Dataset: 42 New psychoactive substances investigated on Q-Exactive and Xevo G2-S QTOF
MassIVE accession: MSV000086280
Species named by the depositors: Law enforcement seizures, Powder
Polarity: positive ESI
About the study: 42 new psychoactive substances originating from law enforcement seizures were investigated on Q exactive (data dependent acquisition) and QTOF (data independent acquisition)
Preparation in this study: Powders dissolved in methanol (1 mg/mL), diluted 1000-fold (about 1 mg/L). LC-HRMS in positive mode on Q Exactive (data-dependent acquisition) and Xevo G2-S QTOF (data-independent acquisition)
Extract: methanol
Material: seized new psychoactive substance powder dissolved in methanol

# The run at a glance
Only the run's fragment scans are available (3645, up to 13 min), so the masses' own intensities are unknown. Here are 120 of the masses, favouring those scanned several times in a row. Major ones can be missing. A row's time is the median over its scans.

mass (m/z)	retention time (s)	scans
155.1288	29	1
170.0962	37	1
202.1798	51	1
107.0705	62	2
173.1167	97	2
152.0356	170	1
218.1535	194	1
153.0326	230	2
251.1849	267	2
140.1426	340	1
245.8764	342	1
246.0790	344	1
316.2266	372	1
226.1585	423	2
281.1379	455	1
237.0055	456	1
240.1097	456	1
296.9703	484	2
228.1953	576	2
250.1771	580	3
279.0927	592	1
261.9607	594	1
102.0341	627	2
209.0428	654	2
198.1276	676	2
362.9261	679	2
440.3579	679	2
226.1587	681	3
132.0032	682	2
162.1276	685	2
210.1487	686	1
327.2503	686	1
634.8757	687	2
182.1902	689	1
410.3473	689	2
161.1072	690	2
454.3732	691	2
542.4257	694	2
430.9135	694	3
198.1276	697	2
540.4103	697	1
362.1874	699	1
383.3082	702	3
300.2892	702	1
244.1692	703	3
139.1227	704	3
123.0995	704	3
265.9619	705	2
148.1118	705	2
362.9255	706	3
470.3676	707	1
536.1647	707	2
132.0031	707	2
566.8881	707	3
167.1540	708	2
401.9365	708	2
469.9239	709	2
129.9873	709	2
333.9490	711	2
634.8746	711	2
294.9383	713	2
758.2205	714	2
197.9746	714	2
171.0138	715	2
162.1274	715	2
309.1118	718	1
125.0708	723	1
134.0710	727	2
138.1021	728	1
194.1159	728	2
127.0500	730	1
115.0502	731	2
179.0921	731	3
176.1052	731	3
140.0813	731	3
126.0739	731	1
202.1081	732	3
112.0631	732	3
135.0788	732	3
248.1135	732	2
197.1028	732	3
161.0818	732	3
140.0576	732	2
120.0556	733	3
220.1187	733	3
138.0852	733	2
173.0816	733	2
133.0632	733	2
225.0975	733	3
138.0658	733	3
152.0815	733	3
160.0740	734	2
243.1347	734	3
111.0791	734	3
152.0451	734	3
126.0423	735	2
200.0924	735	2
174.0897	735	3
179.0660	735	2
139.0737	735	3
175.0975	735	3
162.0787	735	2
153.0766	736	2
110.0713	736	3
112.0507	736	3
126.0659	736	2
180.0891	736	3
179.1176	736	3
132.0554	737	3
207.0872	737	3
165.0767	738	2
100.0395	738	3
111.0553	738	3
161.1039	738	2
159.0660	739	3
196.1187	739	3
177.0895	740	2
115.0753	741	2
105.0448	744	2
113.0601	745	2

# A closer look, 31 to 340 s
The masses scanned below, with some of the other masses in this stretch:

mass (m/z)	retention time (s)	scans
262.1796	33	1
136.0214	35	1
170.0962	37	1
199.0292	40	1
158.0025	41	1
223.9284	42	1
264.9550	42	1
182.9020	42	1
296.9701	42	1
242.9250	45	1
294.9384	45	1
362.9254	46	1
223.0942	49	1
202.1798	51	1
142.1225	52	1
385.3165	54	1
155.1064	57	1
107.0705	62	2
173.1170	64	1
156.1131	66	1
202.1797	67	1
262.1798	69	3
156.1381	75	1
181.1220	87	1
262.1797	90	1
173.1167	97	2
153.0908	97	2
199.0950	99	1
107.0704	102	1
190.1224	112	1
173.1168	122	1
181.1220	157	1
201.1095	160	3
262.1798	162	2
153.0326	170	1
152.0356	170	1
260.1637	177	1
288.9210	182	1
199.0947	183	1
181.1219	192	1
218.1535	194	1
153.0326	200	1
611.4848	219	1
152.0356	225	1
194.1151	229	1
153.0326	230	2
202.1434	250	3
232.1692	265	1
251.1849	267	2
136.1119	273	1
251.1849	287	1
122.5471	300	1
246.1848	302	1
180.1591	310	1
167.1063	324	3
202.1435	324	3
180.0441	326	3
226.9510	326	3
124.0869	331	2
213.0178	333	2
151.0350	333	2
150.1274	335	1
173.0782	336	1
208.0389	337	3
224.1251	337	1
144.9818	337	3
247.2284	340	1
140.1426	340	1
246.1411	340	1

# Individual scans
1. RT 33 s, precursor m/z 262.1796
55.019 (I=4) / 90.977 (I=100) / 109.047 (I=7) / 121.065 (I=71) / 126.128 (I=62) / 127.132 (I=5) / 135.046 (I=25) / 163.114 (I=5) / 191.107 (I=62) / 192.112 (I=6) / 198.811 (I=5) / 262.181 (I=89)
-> Likely formula C16H23NO2 ([M+H]+, ion C16H24NO2+). Estimated probability 1.00. Likely class: Organooxygen compounds.
Annotated peaks:
121.065 C8H9O+
126.128 C8H16N+
135.046 C8H7O2+
163.114 C11H15O+
191.107 C12H15O2+
262.181 C16H24NO2+ (precursor)
Ranked candidates for C16H23NO2 [M+H]+:
1-(4-methoxyphenyl)-2-pyrrolidin-1-ylpentan-1-one, CCCC(C(=O)c1ccc(OC)cc1)N1CCCC1 (0.25)
CCCC(C(=O)c1cccc(OC)c1)N1CCCC1 (in silico) (0.03)
something else (0.72)

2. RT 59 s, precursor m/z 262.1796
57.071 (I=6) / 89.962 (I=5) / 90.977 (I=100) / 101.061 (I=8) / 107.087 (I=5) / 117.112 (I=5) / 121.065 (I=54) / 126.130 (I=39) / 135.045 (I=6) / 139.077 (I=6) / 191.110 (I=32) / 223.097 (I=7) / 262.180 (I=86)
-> Likely formula C16H23NO2 ([M+H]+, ion C16H24NO2+).

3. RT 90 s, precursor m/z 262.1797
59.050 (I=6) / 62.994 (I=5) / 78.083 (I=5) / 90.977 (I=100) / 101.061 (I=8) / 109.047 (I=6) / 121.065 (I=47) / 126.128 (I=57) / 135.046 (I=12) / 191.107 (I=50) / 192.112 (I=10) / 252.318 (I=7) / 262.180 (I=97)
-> Likely formula C16H23NO2 ([M+H]+, ion C16H24NO2+). Estimated probability 0.98. Likely class: Organooxygen compounds.
Annotated peaks:
59.050 C3H7O+
101.061 C5H9O2+
121.065 C8H9O+
126.128 C8H16N+
135.046 C8H7O2+
191.107 C12H15O2+
262.180 C16H24NO2+ (precursor)
Ranked candidates for C16H23NO2 [M+H]+:
1-(4-methoxyphenyl)-2-pyrrolidin-1-ylpentan-1-one, CCCC(C(=O)c1ccc(OC)cc1)N1CCCC1 (0.25)
CCCC(C(=O)c1cccc(OC)c1)N1CCCC1 (in silico) (0.03)
something else (0.72)

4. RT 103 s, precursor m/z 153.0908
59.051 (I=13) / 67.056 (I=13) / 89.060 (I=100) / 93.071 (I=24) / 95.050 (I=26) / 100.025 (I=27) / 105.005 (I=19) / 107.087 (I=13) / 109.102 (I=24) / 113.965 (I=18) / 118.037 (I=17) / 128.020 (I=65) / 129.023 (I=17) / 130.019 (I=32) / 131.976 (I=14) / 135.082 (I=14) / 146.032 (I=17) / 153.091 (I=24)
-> Likely formula C9H12O2 ([M+H]+, ion C9H13O2+). Estimated probability 0.95.
Annotated peaks:
59.051 C3H7O+
67.056 C5H7+
93.071 C7H9+
95.050 C6H7O+
107.087 C8H11+
109.102 C8H13+
135.082 C9H11O+
153.091 C9H13O2+ (precursor)

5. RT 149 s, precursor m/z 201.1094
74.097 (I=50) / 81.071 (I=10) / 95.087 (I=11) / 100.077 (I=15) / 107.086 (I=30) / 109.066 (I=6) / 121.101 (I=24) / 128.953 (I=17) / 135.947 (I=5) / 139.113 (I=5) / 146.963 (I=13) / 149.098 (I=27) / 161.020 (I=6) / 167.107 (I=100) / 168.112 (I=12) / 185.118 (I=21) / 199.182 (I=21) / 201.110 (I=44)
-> Ion formula probably C8H18NaO4+. Another ion of the same compound would help confirm this. Much of the strong signal is not assigned to this ion.

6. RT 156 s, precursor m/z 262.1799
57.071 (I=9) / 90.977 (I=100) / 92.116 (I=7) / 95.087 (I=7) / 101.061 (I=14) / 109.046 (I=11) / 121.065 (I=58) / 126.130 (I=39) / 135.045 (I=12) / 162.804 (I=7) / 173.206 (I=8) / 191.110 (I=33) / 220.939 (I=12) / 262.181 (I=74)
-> Small ions: 126.130 C8H16N+, 95.087 C7H11+, 57.071 C4H9+. No confident formula. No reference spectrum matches.

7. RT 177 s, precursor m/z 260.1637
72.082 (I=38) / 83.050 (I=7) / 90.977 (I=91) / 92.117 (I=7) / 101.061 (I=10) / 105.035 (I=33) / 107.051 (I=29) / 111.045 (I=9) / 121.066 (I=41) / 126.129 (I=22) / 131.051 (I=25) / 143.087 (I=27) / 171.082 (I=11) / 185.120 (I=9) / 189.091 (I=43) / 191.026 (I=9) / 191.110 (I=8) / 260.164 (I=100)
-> Small ions: 126.129 C8H16N+, 107.051 C7H7O+, 101.061 C5H9O2+, 83.050 C5H7O+, 72.082 C4H10N+. No confident formula. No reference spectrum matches.

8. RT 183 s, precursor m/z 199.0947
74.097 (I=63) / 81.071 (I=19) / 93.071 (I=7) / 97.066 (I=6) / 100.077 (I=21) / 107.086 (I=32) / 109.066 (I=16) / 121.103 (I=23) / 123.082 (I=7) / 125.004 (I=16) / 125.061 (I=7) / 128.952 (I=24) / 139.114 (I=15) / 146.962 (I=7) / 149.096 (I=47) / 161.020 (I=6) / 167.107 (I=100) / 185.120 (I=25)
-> No confident formula. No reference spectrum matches.

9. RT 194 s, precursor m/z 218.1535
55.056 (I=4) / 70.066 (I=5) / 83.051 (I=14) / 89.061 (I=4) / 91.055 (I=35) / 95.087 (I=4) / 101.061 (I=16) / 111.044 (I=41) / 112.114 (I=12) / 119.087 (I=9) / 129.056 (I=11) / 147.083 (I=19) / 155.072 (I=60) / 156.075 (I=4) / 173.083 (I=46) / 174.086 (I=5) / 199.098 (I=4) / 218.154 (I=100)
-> Small ions: 119.087 C9H11+, 112.114 C7H14N+, 95.087 C7H11+, 91.055 C7H7+, 83.051 C5H7O+, 70.066 C4H8N+, 55.056 C4H7+. Possible markers: 91.055 (benzyl or tropylium). No confident formula. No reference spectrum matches.

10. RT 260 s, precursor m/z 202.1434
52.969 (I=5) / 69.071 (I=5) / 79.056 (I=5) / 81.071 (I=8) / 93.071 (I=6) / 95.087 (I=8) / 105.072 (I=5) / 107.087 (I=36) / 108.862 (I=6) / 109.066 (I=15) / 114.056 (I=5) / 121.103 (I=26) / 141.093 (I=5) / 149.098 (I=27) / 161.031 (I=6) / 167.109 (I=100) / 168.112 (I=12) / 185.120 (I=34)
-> Likely formula C10H16O3 ([M+NH4]+, ion C10H20NO3+).

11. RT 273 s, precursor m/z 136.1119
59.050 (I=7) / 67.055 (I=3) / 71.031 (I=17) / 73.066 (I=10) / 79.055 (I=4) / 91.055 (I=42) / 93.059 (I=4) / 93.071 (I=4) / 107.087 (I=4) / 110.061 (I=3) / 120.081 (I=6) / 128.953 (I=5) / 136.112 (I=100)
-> The ion is C9H14N+. Estimated probability 1.00. Likely class: Benzene and substituted derivatives.
Annotated peaks:
67.055 C5H7+
79.055 C6H7+
91.055 C7H7+
93.071 C7H9+
107.087 C8H11+
120.081 C8H10N+
136.112 C9H14N+ (precursor)

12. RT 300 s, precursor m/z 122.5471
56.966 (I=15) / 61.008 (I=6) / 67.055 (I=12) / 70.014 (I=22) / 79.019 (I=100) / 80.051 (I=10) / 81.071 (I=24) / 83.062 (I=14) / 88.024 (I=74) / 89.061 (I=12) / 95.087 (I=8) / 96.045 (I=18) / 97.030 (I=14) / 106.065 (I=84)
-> No confident formula. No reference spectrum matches.

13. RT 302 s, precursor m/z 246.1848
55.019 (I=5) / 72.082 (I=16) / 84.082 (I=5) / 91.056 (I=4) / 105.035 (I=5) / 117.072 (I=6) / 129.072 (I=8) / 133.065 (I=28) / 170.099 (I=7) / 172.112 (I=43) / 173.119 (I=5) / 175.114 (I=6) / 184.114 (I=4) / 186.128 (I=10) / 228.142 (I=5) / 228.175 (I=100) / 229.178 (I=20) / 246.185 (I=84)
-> The ion is C16H24NO+. Estimated probability 0.99.
Annotated peaks:
55.019 C3H3O+
72.082 C4H10N+
84.082 C5H10N+
91.056 C7H7+
105.035 C7H5O+
117.072 C9H9+
129.072 C10H9+
133.065 C9H9O+
172.112 C12H14N+
184.114 C13H14N+
186.128 C13H16N+
228.175 C16H22N+
246.185 C16H24NO+ (precursor)

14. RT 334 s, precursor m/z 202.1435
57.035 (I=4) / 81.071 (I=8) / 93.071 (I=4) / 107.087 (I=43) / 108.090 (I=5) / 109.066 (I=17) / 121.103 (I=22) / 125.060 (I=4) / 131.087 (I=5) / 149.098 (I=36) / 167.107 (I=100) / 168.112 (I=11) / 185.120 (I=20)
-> Likely formula C10H16O3 ([M+NH4]+, ion C10H20NO3+). Estimated probability 0.98. Likely class: Lactones.
Annotated peaks:
81.071 C6H9+
93.071 C7H9+
107.087 C8H11+
109.066 C7H9O+
121.103 C9H13+
125.060 C7H9O2+
131.087 C10H11+
149.098 C10H13O+
167.107 C10H15O2+
Ranked candidates for C10H16O3 [M+NH4]+:
CC(=O)CCCCC1CCC(=O)O1 (in silico) (0.17)
CC(=O)CCC1CC(=O)OC1(C)C (0.03)
6,6-dimethyl-5-(2-oxopropyl)oxan-2-one, CC(=O)CC1CCC(=O)OC1(C)C (0.03)
something else (0.77)

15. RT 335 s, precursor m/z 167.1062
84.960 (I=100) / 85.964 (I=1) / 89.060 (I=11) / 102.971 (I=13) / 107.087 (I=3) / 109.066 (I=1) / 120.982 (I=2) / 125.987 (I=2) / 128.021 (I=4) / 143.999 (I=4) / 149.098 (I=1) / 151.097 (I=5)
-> Ion formula probably C10H15O2+. Possibly formed in the source. Much of the strong signal is not assigned to this ion.

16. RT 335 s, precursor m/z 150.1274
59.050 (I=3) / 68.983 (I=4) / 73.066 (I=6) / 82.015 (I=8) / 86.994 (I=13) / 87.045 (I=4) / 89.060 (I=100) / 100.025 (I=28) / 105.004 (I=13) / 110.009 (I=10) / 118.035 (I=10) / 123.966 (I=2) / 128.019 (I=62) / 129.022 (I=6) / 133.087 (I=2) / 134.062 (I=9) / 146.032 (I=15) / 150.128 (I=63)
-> No confident formula. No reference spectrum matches.

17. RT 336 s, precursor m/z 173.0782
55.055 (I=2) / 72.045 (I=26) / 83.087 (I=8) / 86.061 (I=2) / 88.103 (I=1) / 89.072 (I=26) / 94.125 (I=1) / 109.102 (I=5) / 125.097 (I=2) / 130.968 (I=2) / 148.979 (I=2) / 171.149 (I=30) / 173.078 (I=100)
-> No confident formula. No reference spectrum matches.

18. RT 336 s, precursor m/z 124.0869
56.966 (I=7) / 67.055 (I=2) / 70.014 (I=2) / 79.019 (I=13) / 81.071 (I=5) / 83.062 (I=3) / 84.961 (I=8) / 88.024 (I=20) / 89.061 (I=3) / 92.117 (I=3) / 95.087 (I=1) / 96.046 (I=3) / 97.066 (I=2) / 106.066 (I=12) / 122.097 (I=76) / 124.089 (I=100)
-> Small ions: 81.071 C6H9+. No confident formula. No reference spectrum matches.

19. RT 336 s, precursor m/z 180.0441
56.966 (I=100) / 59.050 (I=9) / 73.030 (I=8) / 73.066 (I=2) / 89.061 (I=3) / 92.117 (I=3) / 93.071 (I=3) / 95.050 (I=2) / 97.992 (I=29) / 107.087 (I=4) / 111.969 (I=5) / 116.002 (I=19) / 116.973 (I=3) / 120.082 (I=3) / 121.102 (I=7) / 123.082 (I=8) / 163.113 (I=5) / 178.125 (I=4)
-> Reads as calcium adduct ion (CaC6H10N3O+). Estimated probability 0.62.

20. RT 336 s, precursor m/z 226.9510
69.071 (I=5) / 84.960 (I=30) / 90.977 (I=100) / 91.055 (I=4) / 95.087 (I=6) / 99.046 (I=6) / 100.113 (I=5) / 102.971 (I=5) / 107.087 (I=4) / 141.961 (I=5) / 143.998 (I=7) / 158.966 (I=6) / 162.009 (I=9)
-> Reads as salt cluster ion. Estimated probability 0.80.

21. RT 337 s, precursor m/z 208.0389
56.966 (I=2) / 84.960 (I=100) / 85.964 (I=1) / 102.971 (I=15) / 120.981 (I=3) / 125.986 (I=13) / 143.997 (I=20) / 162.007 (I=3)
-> Reads as calcium adduct ion (CaC7H10N3O2+). Estimated probability 0.80.

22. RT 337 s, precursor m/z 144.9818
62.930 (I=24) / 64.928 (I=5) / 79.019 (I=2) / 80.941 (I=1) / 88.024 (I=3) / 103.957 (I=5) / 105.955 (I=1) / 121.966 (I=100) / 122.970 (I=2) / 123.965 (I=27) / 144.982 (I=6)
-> Reads as inorganic or metal-containing ion. Estimated probability 0.80.

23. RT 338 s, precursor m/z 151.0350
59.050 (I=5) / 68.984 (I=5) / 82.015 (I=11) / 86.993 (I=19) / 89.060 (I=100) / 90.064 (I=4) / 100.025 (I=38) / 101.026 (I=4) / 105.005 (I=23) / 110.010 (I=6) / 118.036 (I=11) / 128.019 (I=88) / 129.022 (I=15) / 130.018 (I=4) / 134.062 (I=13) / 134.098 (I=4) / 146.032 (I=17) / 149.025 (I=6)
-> Reads as magnesium adduct ion (MgC5H7N2O2+). A better scan would help confirm this. Estimated probability 0.77.

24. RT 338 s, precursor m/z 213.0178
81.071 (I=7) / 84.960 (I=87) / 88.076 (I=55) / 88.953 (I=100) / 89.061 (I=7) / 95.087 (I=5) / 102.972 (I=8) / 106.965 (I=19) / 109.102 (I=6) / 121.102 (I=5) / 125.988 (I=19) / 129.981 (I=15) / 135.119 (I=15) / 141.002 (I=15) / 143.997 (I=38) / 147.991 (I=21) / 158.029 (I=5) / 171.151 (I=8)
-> Small ions: 89.061 C4H9O2+. No confident formula. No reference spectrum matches.

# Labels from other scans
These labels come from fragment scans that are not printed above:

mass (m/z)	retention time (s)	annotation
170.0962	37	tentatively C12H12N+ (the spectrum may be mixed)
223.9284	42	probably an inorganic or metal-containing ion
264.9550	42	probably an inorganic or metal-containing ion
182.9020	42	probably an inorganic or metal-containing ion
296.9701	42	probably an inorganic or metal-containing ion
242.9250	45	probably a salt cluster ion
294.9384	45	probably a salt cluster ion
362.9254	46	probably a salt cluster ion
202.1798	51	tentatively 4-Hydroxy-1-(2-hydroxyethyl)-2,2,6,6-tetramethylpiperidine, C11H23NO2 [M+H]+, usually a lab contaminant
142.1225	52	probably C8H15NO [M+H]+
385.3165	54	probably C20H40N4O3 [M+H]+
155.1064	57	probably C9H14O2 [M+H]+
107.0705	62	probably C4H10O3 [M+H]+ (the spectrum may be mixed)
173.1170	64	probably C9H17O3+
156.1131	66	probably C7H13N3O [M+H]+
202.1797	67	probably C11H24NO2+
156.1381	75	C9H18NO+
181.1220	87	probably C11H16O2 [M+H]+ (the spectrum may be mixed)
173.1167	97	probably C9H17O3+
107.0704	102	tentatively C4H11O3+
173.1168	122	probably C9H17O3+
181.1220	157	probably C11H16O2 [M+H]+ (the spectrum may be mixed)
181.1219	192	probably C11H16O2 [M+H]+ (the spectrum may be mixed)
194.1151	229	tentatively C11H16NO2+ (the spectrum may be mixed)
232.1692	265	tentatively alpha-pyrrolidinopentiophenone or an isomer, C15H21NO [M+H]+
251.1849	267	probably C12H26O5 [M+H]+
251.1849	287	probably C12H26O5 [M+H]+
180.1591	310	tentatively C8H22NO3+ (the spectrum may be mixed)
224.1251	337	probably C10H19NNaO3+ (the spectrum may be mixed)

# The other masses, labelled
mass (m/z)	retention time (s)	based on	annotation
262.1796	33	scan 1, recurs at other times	probably C16H23NO2 [M+H]+ (perhaps background, or a peak's tail)
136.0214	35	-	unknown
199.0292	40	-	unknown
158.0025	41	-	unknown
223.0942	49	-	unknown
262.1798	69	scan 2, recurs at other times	probably C16H23NO2 [M+H]+ (perhaps background, or a peak's tail)
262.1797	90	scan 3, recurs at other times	probably C16H23NO2 [M+H]+ (perhaps background, or a peak's tail)
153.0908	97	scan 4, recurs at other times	probably C9H12O2 [M+H]+ (perhaps background, or a peak's tail)
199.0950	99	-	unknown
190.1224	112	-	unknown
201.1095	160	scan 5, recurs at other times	tentatively C8H18NaO4+ (the spectrum may be mixed) (perhaps background, or a peak's tail)
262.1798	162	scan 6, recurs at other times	unknown (perhaps background, or a peak's tail)
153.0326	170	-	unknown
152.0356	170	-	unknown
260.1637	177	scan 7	unknown
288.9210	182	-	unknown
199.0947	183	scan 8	unknown
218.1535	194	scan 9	unknown
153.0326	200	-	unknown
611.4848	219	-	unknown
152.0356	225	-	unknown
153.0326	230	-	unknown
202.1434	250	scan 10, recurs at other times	probably C10H16O3 [M+NH4]+ (perhaps background, or a peak's tail)
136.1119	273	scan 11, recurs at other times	C9H14N+ (perhaps background, or a peak's tail)
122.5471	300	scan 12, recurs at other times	unknown (perhaps background, or a peak's tail)
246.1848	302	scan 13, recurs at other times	C16H24NO+ (perhaps background, or a peak's tail)
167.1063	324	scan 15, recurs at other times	tentatively C10H15O2+ (the spectrum may be mixed) (perhaps background, or a peak's tail)
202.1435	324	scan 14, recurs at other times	probably C10H16O3 [M+NH4]+ (perhaps background, or a peak's tail)
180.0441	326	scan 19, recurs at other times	probably a calcium adduct ion (perhaps background, or a peak's tail)
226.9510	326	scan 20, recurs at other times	probably a salt cluster ion (perhaps background, or a peak's tail)
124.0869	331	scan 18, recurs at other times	unknown (perhaps background, or a peak's tail)
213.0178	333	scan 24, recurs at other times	unknown (perhaps background, or a peak's tail)
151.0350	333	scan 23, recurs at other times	probably a magnesium adduct ion (perhaps background, or a peak's tail)
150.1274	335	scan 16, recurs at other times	unknown (perhaps background, or a peak's tail)
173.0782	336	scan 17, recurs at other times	unknown (perhaps background, or a peak's tail)
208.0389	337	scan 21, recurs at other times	probably a calcium adduct ion (perhaps background, or a peak's tail)
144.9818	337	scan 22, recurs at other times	probably an inorganic or metal-containing ion (perhaps background, or a peak's tail)
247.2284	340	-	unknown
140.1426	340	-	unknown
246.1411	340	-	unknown